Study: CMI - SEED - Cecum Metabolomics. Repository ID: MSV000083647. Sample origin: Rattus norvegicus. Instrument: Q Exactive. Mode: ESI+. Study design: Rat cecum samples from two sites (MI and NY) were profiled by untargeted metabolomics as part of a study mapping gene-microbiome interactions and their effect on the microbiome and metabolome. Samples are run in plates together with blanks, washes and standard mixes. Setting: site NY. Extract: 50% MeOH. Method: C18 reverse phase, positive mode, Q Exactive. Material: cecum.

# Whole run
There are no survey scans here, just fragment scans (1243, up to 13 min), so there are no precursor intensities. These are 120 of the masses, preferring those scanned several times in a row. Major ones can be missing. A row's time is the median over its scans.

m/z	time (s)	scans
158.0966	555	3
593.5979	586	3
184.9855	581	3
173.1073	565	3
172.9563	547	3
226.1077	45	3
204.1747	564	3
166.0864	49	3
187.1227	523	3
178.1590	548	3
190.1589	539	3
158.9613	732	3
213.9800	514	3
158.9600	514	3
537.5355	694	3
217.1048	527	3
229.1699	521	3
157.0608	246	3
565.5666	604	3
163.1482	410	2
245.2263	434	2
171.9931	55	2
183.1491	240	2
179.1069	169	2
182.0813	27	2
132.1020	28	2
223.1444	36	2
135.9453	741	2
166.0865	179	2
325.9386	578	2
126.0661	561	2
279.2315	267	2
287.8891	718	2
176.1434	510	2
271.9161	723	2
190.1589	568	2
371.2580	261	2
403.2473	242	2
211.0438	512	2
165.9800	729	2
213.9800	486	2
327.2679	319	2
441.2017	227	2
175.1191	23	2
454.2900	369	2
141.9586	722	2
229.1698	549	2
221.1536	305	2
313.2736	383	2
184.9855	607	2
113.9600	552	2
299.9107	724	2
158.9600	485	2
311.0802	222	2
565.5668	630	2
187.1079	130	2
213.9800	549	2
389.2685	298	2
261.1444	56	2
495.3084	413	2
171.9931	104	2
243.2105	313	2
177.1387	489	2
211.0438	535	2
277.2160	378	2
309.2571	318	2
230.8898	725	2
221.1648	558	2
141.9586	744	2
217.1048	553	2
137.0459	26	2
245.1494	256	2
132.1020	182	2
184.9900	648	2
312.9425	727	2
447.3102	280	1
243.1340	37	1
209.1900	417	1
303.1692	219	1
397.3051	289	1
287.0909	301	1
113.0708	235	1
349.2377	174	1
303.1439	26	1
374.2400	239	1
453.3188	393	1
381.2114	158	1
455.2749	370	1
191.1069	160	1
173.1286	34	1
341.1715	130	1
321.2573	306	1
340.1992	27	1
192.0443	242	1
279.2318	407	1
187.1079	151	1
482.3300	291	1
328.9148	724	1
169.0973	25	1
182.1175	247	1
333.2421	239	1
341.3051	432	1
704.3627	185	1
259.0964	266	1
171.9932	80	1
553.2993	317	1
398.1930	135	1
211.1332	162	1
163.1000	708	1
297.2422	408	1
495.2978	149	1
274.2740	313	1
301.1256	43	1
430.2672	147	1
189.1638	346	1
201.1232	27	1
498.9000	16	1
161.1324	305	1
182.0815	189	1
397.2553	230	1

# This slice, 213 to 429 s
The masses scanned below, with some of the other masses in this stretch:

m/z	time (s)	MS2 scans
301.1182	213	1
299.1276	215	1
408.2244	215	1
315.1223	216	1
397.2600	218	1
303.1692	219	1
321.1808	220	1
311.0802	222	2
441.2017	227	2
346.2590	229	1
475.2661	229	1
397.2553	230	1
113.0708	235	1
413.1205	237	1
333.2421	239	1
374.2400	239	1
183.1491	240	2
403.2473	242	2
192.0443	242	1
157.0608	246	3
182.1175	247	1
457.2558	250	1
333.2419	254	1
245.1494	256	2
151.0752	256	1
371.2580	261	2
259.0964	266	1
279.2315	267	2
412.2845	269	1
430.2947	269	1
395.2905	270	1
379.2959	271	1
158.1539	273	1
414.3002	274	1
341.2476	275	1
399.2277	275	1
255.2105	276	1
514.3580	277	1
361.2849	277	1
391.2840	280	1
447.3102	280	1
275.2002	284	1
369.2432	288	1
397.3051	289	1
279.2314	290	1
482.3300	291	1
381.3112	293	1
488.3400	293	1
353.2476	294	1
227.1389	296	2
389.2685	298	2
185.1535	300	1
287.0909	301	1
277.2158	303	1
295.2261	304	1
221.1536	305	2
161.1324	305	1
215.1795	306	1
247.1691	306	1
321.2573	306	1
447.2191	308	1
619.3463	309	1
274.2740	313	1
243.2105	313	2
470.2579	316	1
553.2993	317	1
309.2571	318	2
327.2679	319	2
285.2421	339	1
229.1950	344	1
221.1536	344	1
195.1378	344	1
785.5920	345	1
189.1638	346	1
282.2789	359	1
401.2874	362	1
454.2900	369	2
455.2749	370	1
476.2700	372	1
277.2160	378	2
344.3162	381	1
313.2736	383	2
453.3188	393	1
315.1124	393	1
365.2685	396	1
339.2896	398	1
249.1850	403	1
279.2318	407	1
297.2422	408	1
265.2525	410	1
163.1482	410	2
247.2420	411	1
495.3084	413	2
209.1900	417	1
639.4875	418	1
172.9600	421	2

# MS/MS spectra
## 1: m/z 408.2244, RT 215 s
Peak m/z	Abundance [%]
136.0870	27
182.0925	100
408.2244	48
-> Low-mass fragments fit 136.0870 C7H10N3+. Tentative formulas, best first: C19H30N5O5+ 0.18. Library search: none.

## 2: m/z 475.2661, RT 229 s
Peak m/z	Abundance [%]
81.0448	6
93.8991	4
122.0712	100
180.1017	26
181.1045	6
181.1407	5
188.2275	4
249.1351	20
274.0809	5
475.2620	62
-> Low-mass fragments fit 122.0712 C6H8N3+, 81.0448 C4H5N2+. Formula: undetermined. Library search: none.

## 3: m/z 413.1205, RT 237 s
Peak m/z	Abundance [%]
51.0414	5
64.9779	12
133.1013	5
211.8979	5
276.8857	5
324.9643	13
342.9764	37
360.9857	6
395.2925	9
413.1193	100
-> Low-mass fragments fit 133.1013 C10H13+. Formula: undetermined. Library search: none.

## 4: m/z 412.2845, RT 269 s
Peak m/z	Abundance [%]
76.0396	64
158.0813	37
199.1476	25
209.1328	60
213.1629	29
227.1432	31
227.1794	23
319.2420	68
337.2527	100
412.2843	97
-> Ion formula C26H38NO3+; adduct and structure open. Confidence 0.99. Class: Steroids and steroid derivatives.
Fragment ions: 76.0396 = C2H6NO2+; 158.0813 = C7H12NO3+; 199.1476 = C15H19+; 209.1328 = C16H17+; 213.1629 = C16H21+ (loss of C10H17NO3); 227.1432 = C16H19O+ (loss of C10H19NO2); 227.1794 = C17H23+ (loss of C9H15NO3); 319.2420 = C24H31+ (loss of C2H7NO3); 337.2527 = C24H33O+ (loss of C2H5NO2); 412.2843 = precursor

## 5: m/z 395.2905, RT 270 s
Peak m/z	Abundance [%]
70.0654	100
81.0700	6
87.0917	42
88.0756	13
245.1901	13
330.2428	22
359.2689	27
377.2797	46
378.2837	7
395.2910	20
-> Likely formula C22H38N2O4 ([M+H]+, ion C22H39N2O4+). Confidence 0.84.
Fragment ions: 70.0654 = C4H8N+; 81.0700 = C6H9+; 87.0917 = C4H11N2+; 88.0756 = C4H10NO+; 245.1901 = C17H25O+ (loss of C5H14N2O3); 330.2428 = C21H32NO2+; 359.2689 = C22H35N2O2+ (loss of 2 H2O); 377.2797 = C22H37N2O3+ (loss of H2O); 395.2910 = precursor

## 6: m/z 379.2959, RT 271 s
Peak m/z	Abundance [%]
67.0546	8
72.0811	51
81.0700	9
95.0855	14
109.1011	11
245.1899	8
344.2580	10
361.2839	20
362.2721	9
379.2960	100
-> Likely formula C22H38N2O3 ([M+H]+, ion C22H39N2O3+). Confidence 0.81.
Fragment ions: 67.0546 = C5H7+; 72.0811 = C4H10N+; 81.0700 = C6H9+; 95.0855 = C7H11+; 109.1011 = C8H13+; 245.1899 = C17H25O+ (loss of C5H14N2O2); 344.2580 = C22H34NO2+ (loss of H2O + NH3); 361.2839 = C22H37N2O2+ (loss of H2O); 379.2960 = precursor

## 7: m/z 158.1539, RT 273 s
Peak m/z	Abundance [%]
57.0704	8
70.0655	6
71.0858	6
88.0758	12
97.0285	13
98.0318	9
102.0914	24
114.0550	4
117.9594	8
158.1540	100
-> Likely formula C9H19NO ([M+H]+, ion C9H20NO+). Confidence 0.98.
Fragment ions: 57.0704 = C4H9+ (loss of C5H11NO); 70.0655 = C4H8N+ (loss of C5H12O); 71.0858 = C5H11+ (loss of C4H9NO); 88.0758 = C4H10NO+ (loss of C5H10); 102.0914 = C5H12NO+ (loss of C4H8); 158.1540 = precursor

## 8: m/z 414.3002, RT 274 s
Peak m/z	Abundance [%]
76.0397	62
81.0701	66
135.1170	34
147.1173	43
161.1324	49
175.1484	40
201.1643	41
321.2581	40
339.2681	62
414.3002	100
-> Level 2: Glycoursodeoxycholic acid | C26H43NO5 | [M+H-2H2O]+ | CC(CCC(=O)NCC(=O)O)C1CCC2C3C(O)CC4CC(O)CCC4(C)C3CCC12C. Class: Steroids and steroid derivatives.
Fragment ions: 76.0397 = C2H6NO2+; 81.0701 = C6H9+; 135.1170 = C10H15+; 147.1173 = C11H15+; 161.1324 = C12H17+; 175.1484 = C13H19+; 201.1643 = C15H21+; 321.2581 = C24H33+ (loss of C2H7NO3); 339.2681 = C24H35O+ (loss of C2H5NO2); 414.3002 = precursor

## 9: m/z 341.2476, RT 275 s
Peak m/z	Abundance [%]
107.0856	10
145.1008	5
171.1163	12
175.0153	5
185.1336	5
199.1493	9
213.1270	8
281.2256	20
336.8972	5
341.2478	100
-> Ion formula C23H33O2+; adduct and structure open. Confidence 0.97. Class: Steroids and steroid derivatives.
Chance of each structure: C#CC1(OC(C)=O)CCC2C3CCC4CC=CCC4(C)C3CCC21C as [M+H]+, p=24%; Nor-3k, 7a-COOH, CC(CC(=O)O)C1CCC2C3C(O)CC4CC(=O)CCC4(C)C3CCC12C as [M+H-2H2O]+, p=9%; COC(=O)C(C)C1CCC2C3CCC4CC(O)CCC4(C)C3CC(=O)C12C as [M+H-2H2O]+ (in silico), p=3%; not listed, p=64%
Fragment ions: 107.0856 = C8H11+; 145.1008 = C11H13+ (loss of C12H20O2); 171.1163 = C13H15+ (loss of C10H18O2); 213.1270 = C15H17O+ (loss of C8H16O); 281.2256 = C21H29+ (loss of C2H4O2); 341.2478 = precursor

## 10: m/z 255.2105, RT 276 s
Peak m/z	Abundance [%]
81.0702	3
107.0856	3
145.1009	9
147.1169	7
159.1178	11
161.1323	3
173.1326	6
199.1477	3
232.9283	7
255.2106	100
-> Ion formula C19H27+; adduct and structure open. Confidence 1.00.
Chance of each structure for C19H30O2 [M+H-2H2O]+: CC12C=CCC1C1C(O)CC3CC(O)CCC3(C)C1CC2, p=7%; CC12C=CC3C(CCC4CC(O)CCC43C)C1CCC2O, p=5%; Cetadiol, CC12CCC3C(CC=C4CC(O)CCC43C)C1CC(O)C2, p=3%; not listed, p=85%
Fragment ions: 81.0702 = C6H9+ (loss of C13H18); 107.0856 = C8H11+ (loss of C11H16); 145.1009 = C11H13+ (loss of C8H14); 147.1169 = C11H15+ (loss of C8H12); 159.1178 = C12H15+ (loss of C7H12); 161.1323 = C12H17+ (loss of C7H10); 173.1326 = C13H17+ (loss of C6H10); 199.1477 = C15H19+ (loss of C4H8); 255.2106 = precursor

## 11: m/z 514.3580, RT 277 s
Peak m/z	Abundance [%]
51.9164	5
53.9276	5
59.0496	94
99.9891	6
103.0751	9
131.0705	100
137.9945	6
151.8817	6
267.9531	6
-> Likely formula C24H48O10 ([M+NH4]+, ion C24H52NO10+). Confidence 0.96.
Chance of each structure for C24H48O10 [M+NH4]+: CC(O)COC(C)COC(C)COC(C)COC(C)COC(C)COC(C)COC(C)C(=O)O (in silico), p=16%; CC(O)COC(C)COC(C)COC(C)C(=O)OC(C)COC(C)COC(C)COC(C)CO, p=8%; CC(O)COC(C)COC(C)COC(C)COC(C)COC(C)COC(C)COCCC(=O)O, p=4%; not listed, p=72%
Fragment ions: 59.0496 = C3H7O+; 103.0751 = C5H11O2+; 131.0705 = C6H11O3+

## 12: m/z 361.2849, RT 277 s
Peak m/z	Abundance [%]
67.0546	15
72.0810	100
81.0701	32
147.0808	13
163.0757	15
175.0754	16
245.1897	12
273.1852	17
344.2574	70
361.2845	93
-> Ion formula C22H37N2O2+; adduct and structure open. Confidence 0.99.
Fragment ions: 67.0546 = C5H7+; 72.0810 = C4H10N+; 81.0701 = C6H9+; 147.0808 = C10H11O+; 163.0757 = C10H11O2+ (loss of C12H26N2); 175.0754 = C11H11O2+ (loss of C11H26N2); 245.1897 = C17H25O+ (loss of C5H12N2O); 273.1852 = C18H25O2+ (loss of C4H12N2); 344.2574 = C22H34NO2+ (loss of NH3); 361.2845 = precursor

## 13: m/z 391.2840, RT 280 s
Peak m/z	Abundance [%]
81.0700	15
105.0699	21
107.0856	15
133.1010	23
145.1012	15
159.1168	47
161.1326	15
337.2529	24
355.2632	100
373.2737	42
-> Likely formula C24H38O4 ([M+H]+, ion C24H39O4+). Confidence 0.81.
Chance of each structure for C24H38O4 [M+H]+: CC(CCC(=O)O)C1CCC2C3CC(=O)C4CC(O)CCC4(C)C3CCC12C, p=9%; 3beta,7beta-Dihydroxychol-5-en-24-oic Acid, CC(CCC(=O)O)C1CCC2C3C(O)C=C4CC(O)CCC4(C)C3CCC12C, p=5%; not listed, p=86%
Fragment ions: 81.0700 = C6H9+; 105.0699 = C8H9+; 107.0856 = C8H11+; 133.1010 = C10H13+; 145.1012 = C11H13+; 159.1168 = C12H15+; 161.1326 = C12H17+; 337.2529 = C24H33O+ (loss of 3 H2O); 355.2632 = C24H35O2+ (loss of 2 H2O); 373.2737 = C24H37O3+ (loss of H2O)

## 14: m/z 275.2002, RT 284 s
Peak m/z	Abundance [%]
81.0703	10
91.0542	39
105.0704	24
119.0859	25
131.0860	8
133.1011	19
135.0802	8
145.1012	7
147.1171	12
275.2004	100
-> Ion formula C18H27O2+; adduct and structure open. Confidence 1.00. Class: Fatty Acyls.
Fragment ions: 81.0703 = C6H9+ (loss of C12H18O2); 91.0542 = C7H7+ (loss of C11H20O2); 105.0704 = C8H9+ (loss of C10H18O2); 119.0859 = C9H11+ (loss of C9H16O2); 131.0860 = C10H11+ (loss of C8H16O2); 133.1011 = C10H13+ (loss of C8H14O2); 135.0802 = C9H11O+ (loss of C9H16O); 145.1012 = C11H13+ (loss of C7H14O2); 147.1171 = C11H15+ (loss of C7H12O2); 275.2004 = precursor

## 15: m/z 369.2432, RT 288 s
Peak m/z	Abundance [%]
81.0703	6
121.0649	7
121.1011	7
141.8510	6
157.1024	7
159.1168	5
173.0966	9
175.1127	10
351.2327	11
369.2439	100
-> Ion formula probably C24H33O3+. Confidence 0.72.
Fragment ions: 81.0703 = C6H9+; 121.0649 = C8H9O+; 121.1011 = C9H13+; 159.1168 = C12H15+; 173.0966 = C12H13O+ (loss of C12H20O2); 175.1127 = C12H15O+ (loss of C12H18O2); 351.2327 = C24H31O2+ (loss of H2O); 369.2439 = precursor

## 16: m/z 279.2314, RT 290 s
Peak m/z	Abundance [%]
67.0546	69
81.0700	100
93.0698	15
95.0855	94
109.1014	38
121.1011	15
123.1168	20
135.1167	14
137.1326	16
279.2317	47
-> Ion formula C18H31O2+; adduct and structure open. Confidence 1.00. Class: Fatty Acyls.
Fragment ions: 67.0546 = C5H7+; 81.0700 = C6H9+ (loss of C12H22O2); 93.0698 = C7H9+ (loss of C11H22O2); 95.0855 = C7H11+ (loss of C11H20O2); 109.1014 = C8H13+ (loss of C10H18O2); 121.1011 = C9H13+ (loss of C9H18O2); 123.1168 = C9H15+ (loss of C9H16O2); 135.1167 = C10H15+ (loss of C8H16O2); 137.1326 = C10H17+ (loss of C8H14O2); 279.2317 = precursor

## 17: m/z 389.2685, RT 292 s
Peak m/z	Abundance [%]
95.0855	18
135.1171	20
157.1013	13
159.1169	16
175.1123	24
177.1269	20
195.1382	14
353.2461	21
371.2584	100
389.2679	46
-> Likely formula C24H36O4 ([M+H]+, ion C24H37O4+). Confidence 0.86. Class: Steroids and steroid derivatives.
Chance of each structure for C24H36O4 [M+H]+: 3beta-Hydroxy-7-oxochol-5-en-24-oic Acid, CC(CCC(=O)O)C1CCC2C3C(=O)C=C4CC(O)CCC4(C)C3CCC12C, p=24%; CC(CCC(=O)O)C1CCC2C3C(=O)CC4CCCCC4(C)C3C(=O)CC12C, p=5%; CC(CCC(=O)O)C1CCC2C3=CC(=O)C4CC(O)CCC4(C)C3CCC21C (in silico), p=4%; CC(CCC(=O)O)C1CCC2C3CCC4CC(=O)C(=O)CC4(C)C3CCC12C, p=4%; not listed, p=63%
Fragment ions: 95.0855 = C7H11+; 135.1171 = C10H15+; 157.1013 = C12H13+; 159.1169 = C12H15+; 175.1123 = C12H15O+; 177.1269 = C12H17O+; 195.1382 = C12H19O2+ (loss of C12H18O2); 353.2461 = C24H33O2+ (loss of 2 H2O); 371.2584 = C24H35O3+ (loss of H2O); 389.2679 = precursor

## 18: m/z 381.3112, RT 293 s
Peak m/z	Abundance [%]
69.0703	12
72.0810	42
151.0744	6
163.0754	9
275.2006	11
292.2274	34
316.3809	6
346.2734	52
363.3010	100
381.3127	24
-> Likely formula C22H40N2O3 ([M+H]+, ion C22H41N2O3+). Confidence 0.91.
Fragment ions: 69.0703 = C5H9+; 72.0810 = C4H10N+; 151.0744 = C9H11O2+; 163.0754 = C10H11O2+; 292.2274 = C18H30NO2+ (loss of C4H11NO); 346.2734 = C22H36NO2+ (loss of H2O + NH3); 363.3010 = C22H39N2O2+ (loss of H2O); 381.3127 = precursor

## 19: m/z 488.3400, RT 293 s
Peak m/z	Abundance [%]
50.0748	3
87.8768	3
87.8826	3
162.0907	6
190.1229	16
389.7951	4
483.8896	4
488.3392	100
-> Tentative formulas, best first: C26H50NO5S+ 0.14. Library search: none.

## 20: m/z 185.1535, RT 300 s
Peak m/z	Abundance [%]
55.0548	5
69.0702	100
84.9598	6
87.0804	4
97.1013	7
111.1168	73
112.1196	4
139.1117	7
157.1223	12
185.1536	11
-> Ion formula C11H21O2+; adduct and structure open. Confidence 1.00.
Fragment ions: 55.0548 = C4H7+ (loss of C7H14O2); 69.0702 = C5H9+ (loss of C6H12O2); 87.0804 = C5H11O+ (loss of C6H10O); 97.1013 = C7H13+ (loss of C4H8O2); 111.1168 = C8H15+ (loss of C3H6O2); 139.1117 = C9H15O+ (loss of C2H6O); 157.1223 = C9H17O2+ (loss of C2H4); 185.1536 = precursor

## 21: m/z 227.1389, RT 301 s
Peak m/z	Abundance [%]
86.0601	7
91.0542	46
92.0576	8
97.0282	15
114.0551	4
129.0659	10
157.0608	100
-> Likely formula C11H18N2O3 ([M+H]+, ion C11H19N2O3+). Confidence 0.98. Class: Azolidines.
Fragment ions: 86.0601 = C4H8NO+ (loss of C7H11NO2); 91.0542 = C7H7+ (loss of C4H12N2O3); 97.0282 = C5H5O2+ (loss of C6H14N2O); 114.0551 = C5H8NO2+ (loss of C6H11NO); 129.0659 = C5H9N2O2+ (loss of C6H10O); 157.0608 = C6H9N2O3+ (loss of C5H10)

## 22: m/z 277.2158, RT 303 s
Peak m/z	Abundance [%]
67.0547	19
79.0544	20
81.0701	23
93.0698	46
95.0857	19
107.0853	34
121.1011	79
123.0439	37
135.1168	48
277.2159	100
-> Ion formula C18H29O2+; adduct and structure open. Confidence 1.00. Class: Fatty Acyls.
Fragment ions: 67.0547 = C5H7+; 79.0544 = C6H7+ (loss of C12H22O2); 81.0701 = C6H9+ (loss of C12H20O2); 93.0698 = C7H9+ (loss of C11H20O2); 95.0857 = C7H11+ (loss of C11H18O2); 107.0853 = C8H11+ (loss of C10H18O2); 121.1011 = C9H13+ (loss of C9H16O2); 123.0439 = C7H7O2+ (loss of C11H22); 135.1168 = C10H15+ (loss of C8H14O2); 277.2159 = precursor

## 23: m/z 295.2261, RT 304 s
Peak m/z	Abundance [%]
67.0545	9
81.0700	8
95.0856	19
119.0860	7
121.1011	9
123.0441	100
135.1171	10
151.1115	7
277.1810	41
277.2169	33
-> Ion formula C18H31O3+; adduct and structure open. Confidence 0.99.
Fragment ions: 67.0545 = C5H7+; 81.0700 = C6H9+; 95.0856 = C7H11+; 119.0860 = C9H11+ (loss of C9H20O3); 121.1011 = C9H13+ (loss of C9H18O3); 123.0441 = C7H7O2+ (loss of C11H24O); 135.1171 = C10H15+ (loss of C8H16O3); 151.1115 = C10H15O+ (loss of C8H16O2); 277.2169 = C18H29O2+ (loss of H2O)

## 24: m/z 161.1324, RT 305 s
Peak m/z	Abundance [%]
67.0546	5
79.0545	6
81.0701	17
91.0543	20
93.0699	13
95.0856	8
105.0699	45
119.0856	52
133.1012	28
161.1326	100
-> Ion formula C12H17+; adduct and structure open. Confidence 0.99.
Fragment ions: 67.0546 = C5H7+ (loss of C7H10); 79.0545 = C6H7+ (loss of C6H10); 81.0701 = C6H9+ (loss of C6H8); 91.0543 = C7H7+ (loss of C5H10); 93.0699 = C7H9+ (loss of C5H8); 95.0856 = C7H11+ (loss of C5H6); 105.0699 = C8H9+ (loss of C4H8); 119.0856 = C9H11+ (loss of C3H6); 133.1012 = C10H13+ (loss of C2H4); 161.1326 = precursor

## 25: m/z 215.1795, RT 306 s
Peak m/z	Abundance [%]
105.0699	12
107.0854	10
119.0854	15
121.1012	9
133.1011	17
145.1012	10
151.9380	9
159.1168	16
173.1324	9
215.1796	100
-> Ion formula C16H23+; adduct and structure open. Confidence 1.00.
Fragment ions: 105.0699 = C8H9+ (loss of C8H14); 107.0854 = C8H11+ (loss of C8H12); 119.0854 = C9H11+ (loss of C7H12); 121.1012 = C9H13+ (loss of C7H10); 133.1011 = C10H13+ (loss of C6H10); 145.1012 = C11H13+ (loss of C5H10); 159.1168 = C12H15+ (loss of C4H8); 173.1324 = C13H17+ (loss of C3H6); 215.1796 = precursor

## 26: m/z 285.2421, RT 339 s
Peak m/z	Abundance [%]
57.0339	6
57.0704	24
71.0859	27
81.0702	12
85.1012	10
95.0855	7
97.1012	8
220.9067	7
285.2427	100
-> Ion formula C17H33O3+; adduct and structure open. Confidence 1.00. Class: Glycerolipids.
Fragment ions: 57.0339 = C3H5O+; 57.0704 = C4H9+; 71.0859 = C5H11+; 81.0702 = C6H9+; 85.1012 = C6H13+; 95.0855 = C7H11+ (loss of C10H22O3); 97.1012 = C7H13+ (loss of C10H20O3); 285.2427 = precursor

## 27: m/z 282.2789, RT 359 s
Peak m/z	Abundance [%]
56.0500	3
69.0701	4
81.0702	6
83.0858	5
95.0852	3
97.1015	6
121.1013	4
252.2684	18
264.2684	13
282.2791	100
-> Ion formula C18H36NO+; adduct and structure open. Confidence 1.00.
Fragment ions: 56.0500 = C3H6N+; 69.0701 = C5H9+; 81.0702 = C6H9+; 83.0858 = C6H11+ (loss of C12H25NO); 95.0852 = C7H11+ (loss of C11H25NO); 97.1015 = C7H13+ (loss of C11H23NO); 121.1013 = C9H13+; 252.2684 = C17H34N+ (loss of CH2O); 264.2684 = C18H34N+ (loss of H2O); 282.2791 = precursor

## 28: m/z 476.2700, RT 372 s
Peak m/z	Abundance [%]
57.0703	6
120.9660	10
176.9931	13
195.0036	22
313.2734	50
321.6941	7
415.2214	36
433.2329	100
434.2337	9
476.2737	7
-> Low-mass fragments fit 57.0703 C4H9+. Formula: undetermined. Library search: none.

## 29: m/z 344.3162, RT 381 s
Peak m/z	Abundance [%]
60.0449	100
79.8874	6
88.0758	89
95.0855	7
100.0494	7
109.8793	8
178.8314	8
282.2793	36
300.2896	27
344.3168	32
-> Ion formula C20H42NO3+; adduct and structure open. Confidence 0.98.
Chance of each structure for C20H41NO3 [M+H]+: 4-(hydroxymethyl)-2-methyl-6-tetradecyl-1,3-oxazinan-5-ol, CCCCCCCCCCCCCCC1OC(C)NC(CO)C1O, p=39%; not listed, p=61%
Fragment ions: 60.0449 = C2H6NO+; 88.0758 = C4H10NO+; 95.0855 = C7H11+; 282.2793 = C18H36NO+ (loss of C2H6O2); 300.2896 = C18H38NO2+ (loss of C2H4O); 344.3168 = precursor

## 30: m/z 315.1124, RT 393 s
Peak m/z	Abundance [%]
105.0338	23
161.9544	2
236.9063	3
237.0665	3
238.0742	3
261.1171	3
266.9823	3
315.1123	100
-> Likely formula C20H14N2O2 ([M+H]+, ion C20H15N2O2+). Confidence 0.92. Class: Anthracenes.
Chance of each structure for C20H14N2O2 [M+H]+: 1-amino-4-anilinoanthracene-9,10-dione, Nc1ccc(Nc2ccccc2)c2c1C(=O)c1ccccc1C2=O, p=48%; not listed, p=52%
Fragment ions: 105.0338 = C7H5O+; 237.0665 = C14H9N2O2+ (loss of C6H6); 238.0742 = C14H10N2O2+•; 315.1123 = precursor

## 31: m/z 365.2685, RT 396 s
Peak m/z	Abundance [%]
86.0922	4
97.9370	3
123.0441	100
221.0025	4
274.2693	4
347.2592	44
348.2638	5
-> Ion formula C22H37O4+; adduct and structure open. Confidence 0.98.
Fragment ions: 123.0441 = C7H7O2+; 347.2592 = C22H35O3+ (loss of H2O)

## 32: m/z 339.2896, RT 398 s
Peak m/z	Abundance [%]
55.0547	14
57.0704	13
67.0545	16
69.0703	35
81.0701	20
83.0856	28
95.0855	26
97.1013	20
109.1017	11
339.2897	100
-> Ion formula C21H39O3+; adduct and structure open. Confidence 1.00.
Fragment ions: 55.0547 = C4H7+; 57.0704 = C4H9+; 67.0545 = C5H7+; 69.0703 = C5H9+; 81.0701 = C6H9+; 83.0856 = C6H11+; 95.0855 = C7H11+; 97.1013 = C7H13+; 109.1017 = C8H13+; 339.2897 = precursor

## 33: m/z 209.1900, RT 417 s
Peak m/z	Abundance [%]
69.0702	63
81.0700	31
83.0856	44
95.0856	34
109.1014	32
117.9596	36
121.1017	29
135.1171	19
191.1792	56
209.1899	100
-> Ion formula C14H25O+; adduct and structure open. Confidence 1.00. Class: Fatty Acyls.
Fragment ions: 69.0702 = C5H9+ (loss of C9H16O); 81.0700 = C6H9+ (loss of C8H16O); 83.0856 = C6H11+ (loss of C8H14O); 95.0856 = C7H11+ (loss of C7H14O); 109.1014 = C8H13+ (loss of C6H12O); 121.1017 = C9H13+ (loss of C5H12O); 135.1171 = C10H15+ (loss of C4H10O); 191.1792 = C14H23+ (loss of H2O); 209.1899 = precursor

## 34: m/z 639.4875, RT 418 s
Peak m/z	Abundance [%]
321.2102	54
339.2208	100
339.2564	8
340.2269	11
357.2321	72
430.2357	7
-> Tentative formulas, best first: C43H63N2O2+ 0.32. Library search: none.

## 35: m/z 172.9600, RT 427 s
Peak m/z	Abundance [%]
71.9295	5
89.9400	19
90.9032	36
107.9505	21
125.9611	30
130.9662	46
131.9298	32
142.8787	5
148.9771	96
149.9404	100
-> Likely inorganic or metal-containing ion. Confidence 0.80.

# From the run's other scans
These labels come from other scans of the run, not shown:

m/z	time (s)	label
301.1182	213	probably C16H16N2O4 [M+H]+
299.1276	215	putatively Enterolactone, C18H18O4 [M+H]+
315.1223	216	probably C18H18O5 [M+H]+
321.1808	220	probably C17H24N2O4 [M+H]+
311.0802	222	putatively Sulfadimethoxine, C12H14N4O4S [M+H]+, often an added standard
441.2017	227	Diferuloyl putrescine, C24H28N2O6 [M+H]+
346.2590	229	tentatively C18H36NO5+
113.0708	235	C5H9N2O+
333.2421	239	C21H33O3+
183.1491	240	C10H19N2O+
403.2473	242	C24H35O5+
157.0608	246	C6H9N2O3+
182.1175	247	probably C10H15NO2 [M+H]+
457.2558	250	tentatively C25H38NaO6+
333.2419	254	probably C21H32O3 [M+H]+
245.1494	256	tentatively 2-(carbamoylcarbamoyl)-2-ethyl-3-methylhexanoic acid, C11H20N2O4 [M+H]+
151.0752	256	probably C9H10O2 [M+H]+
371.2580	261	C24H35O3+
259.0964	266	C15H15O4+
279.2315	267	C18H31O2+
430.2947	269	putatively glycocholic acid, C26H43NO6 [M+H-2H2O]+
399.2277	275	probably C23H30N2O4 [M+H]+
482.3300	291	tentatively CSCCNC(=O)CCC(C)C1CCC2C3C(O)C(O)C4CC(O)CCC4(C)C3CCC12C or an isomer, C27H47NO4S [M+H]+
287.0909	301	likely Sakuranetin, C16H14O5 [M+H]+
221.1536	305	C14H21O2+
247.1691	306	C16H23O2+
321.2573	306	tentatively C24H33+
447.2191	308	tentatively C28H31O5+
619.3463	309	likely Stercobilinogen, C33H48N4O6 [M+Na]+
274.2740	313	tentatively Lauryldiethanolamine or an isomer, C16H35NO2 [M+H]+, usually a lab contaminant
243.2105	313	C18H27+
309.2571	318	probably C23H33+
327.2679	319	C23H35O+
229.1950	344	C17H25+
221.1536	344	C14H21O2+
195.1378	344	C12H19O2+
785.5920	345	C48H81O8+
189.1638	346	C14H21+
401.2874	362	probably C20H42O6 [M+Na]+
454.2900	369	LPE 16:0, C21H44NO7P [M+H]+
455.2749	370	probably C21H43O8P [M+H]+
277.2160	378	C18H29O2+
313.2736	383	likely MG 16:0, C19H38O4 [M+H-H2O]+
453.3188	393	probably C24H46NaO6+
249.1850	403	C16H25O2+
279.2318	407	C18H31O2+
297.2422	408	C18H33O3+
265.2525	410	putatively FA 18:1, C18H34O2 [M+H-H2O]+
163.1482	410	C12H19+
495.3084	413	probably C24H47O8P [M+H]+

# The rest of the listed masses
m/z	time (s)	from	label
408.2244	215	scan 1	unknown
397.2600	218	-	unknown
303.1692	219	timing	probably [M+H-H2O]+ of the molecule that gives 321.1808 (C17H24N2O4)
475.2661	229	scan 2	unknown
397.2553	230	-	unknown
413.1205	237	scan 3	unknown
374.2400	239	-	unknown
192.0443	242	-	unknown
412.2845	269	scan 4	C26H38NO3+
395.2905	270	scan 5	probably C22H38N2O4 [M+H]+
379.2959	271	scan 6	probably C22H38N2O3 [M+H]+
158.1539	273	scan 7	probably C9H19NO [M+H]+
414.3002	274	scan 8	putatively Glycoursodeoxycholic acid, C26H43NO5 [M+H-2H2O]+
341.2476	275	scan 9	C23H33O2+
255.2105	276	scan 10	C19H27+
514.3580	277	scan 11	probably C24H48O10 [M+NH4]+
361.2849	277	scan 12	C22H37N2O2+
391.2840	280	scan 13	probably C24H38O4 [M+H]+
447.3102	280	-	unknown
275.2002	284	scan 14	C18H27O2+
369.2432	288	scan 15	tentatively C24H33O3+
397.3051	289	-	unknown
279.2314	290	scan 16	C18H31O2+
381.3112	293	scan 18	probably C22H40N2O3 [M+H]+
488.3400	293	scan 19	unknown
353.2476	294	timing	probably [M+H-2H2O]+ of the molecule that gives 389.2685 (C24H36O4)
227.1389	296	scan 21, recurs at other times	probably C11H18N2O3 [M+H]+ (perhaps background, or a peak's tail)
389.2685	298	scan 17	probably C24H36O4 [M+H]+
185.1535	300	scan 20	C11H21O2+
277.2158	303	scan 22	C18H29O2+
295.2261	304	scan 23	C18H31O3+
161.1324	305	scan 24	C12H17+
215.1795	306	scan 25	C16H23+
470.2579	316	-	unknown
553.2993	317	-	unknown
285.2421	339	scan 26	C17H33O3+
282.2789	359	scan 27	C18H36NO+
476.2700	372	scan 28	unknown
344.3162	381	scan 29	C20H42NO3+
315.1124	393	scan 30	probably C20H14N2O2 [M+H]+
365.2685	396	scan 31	C22H37O4+
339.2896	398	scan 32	C21H39O3+
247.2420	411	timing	probably [M+H-2H2O]+ of the molecule that gives 265.2525 (putatively FA 18:1)
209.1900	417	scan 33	C14H25O+
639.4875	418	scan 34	unknown
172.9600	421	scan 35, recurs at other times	probably an inorganic or metal-containing ion (perhaps background, or a peak's tail)

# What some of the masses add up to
- At 220 s, 2 masses probably come from one molecule, C17H24N2O4: 321.1808 [M+H]+ and 303.1692 [M+H-H2O]+.
- At 298 s, 2 masses probably come from one molecule, C24H36O4: 389.2685 [M+H]+ and 353.2476 [M+H-2H2O]+.
- At 410 s, 2 masses probably come from one molecule, putatively FA 18:1 (C18H34O2): 265.2525 [M+H-H2O]+ and 247.2420 [M+H-2H2O]+.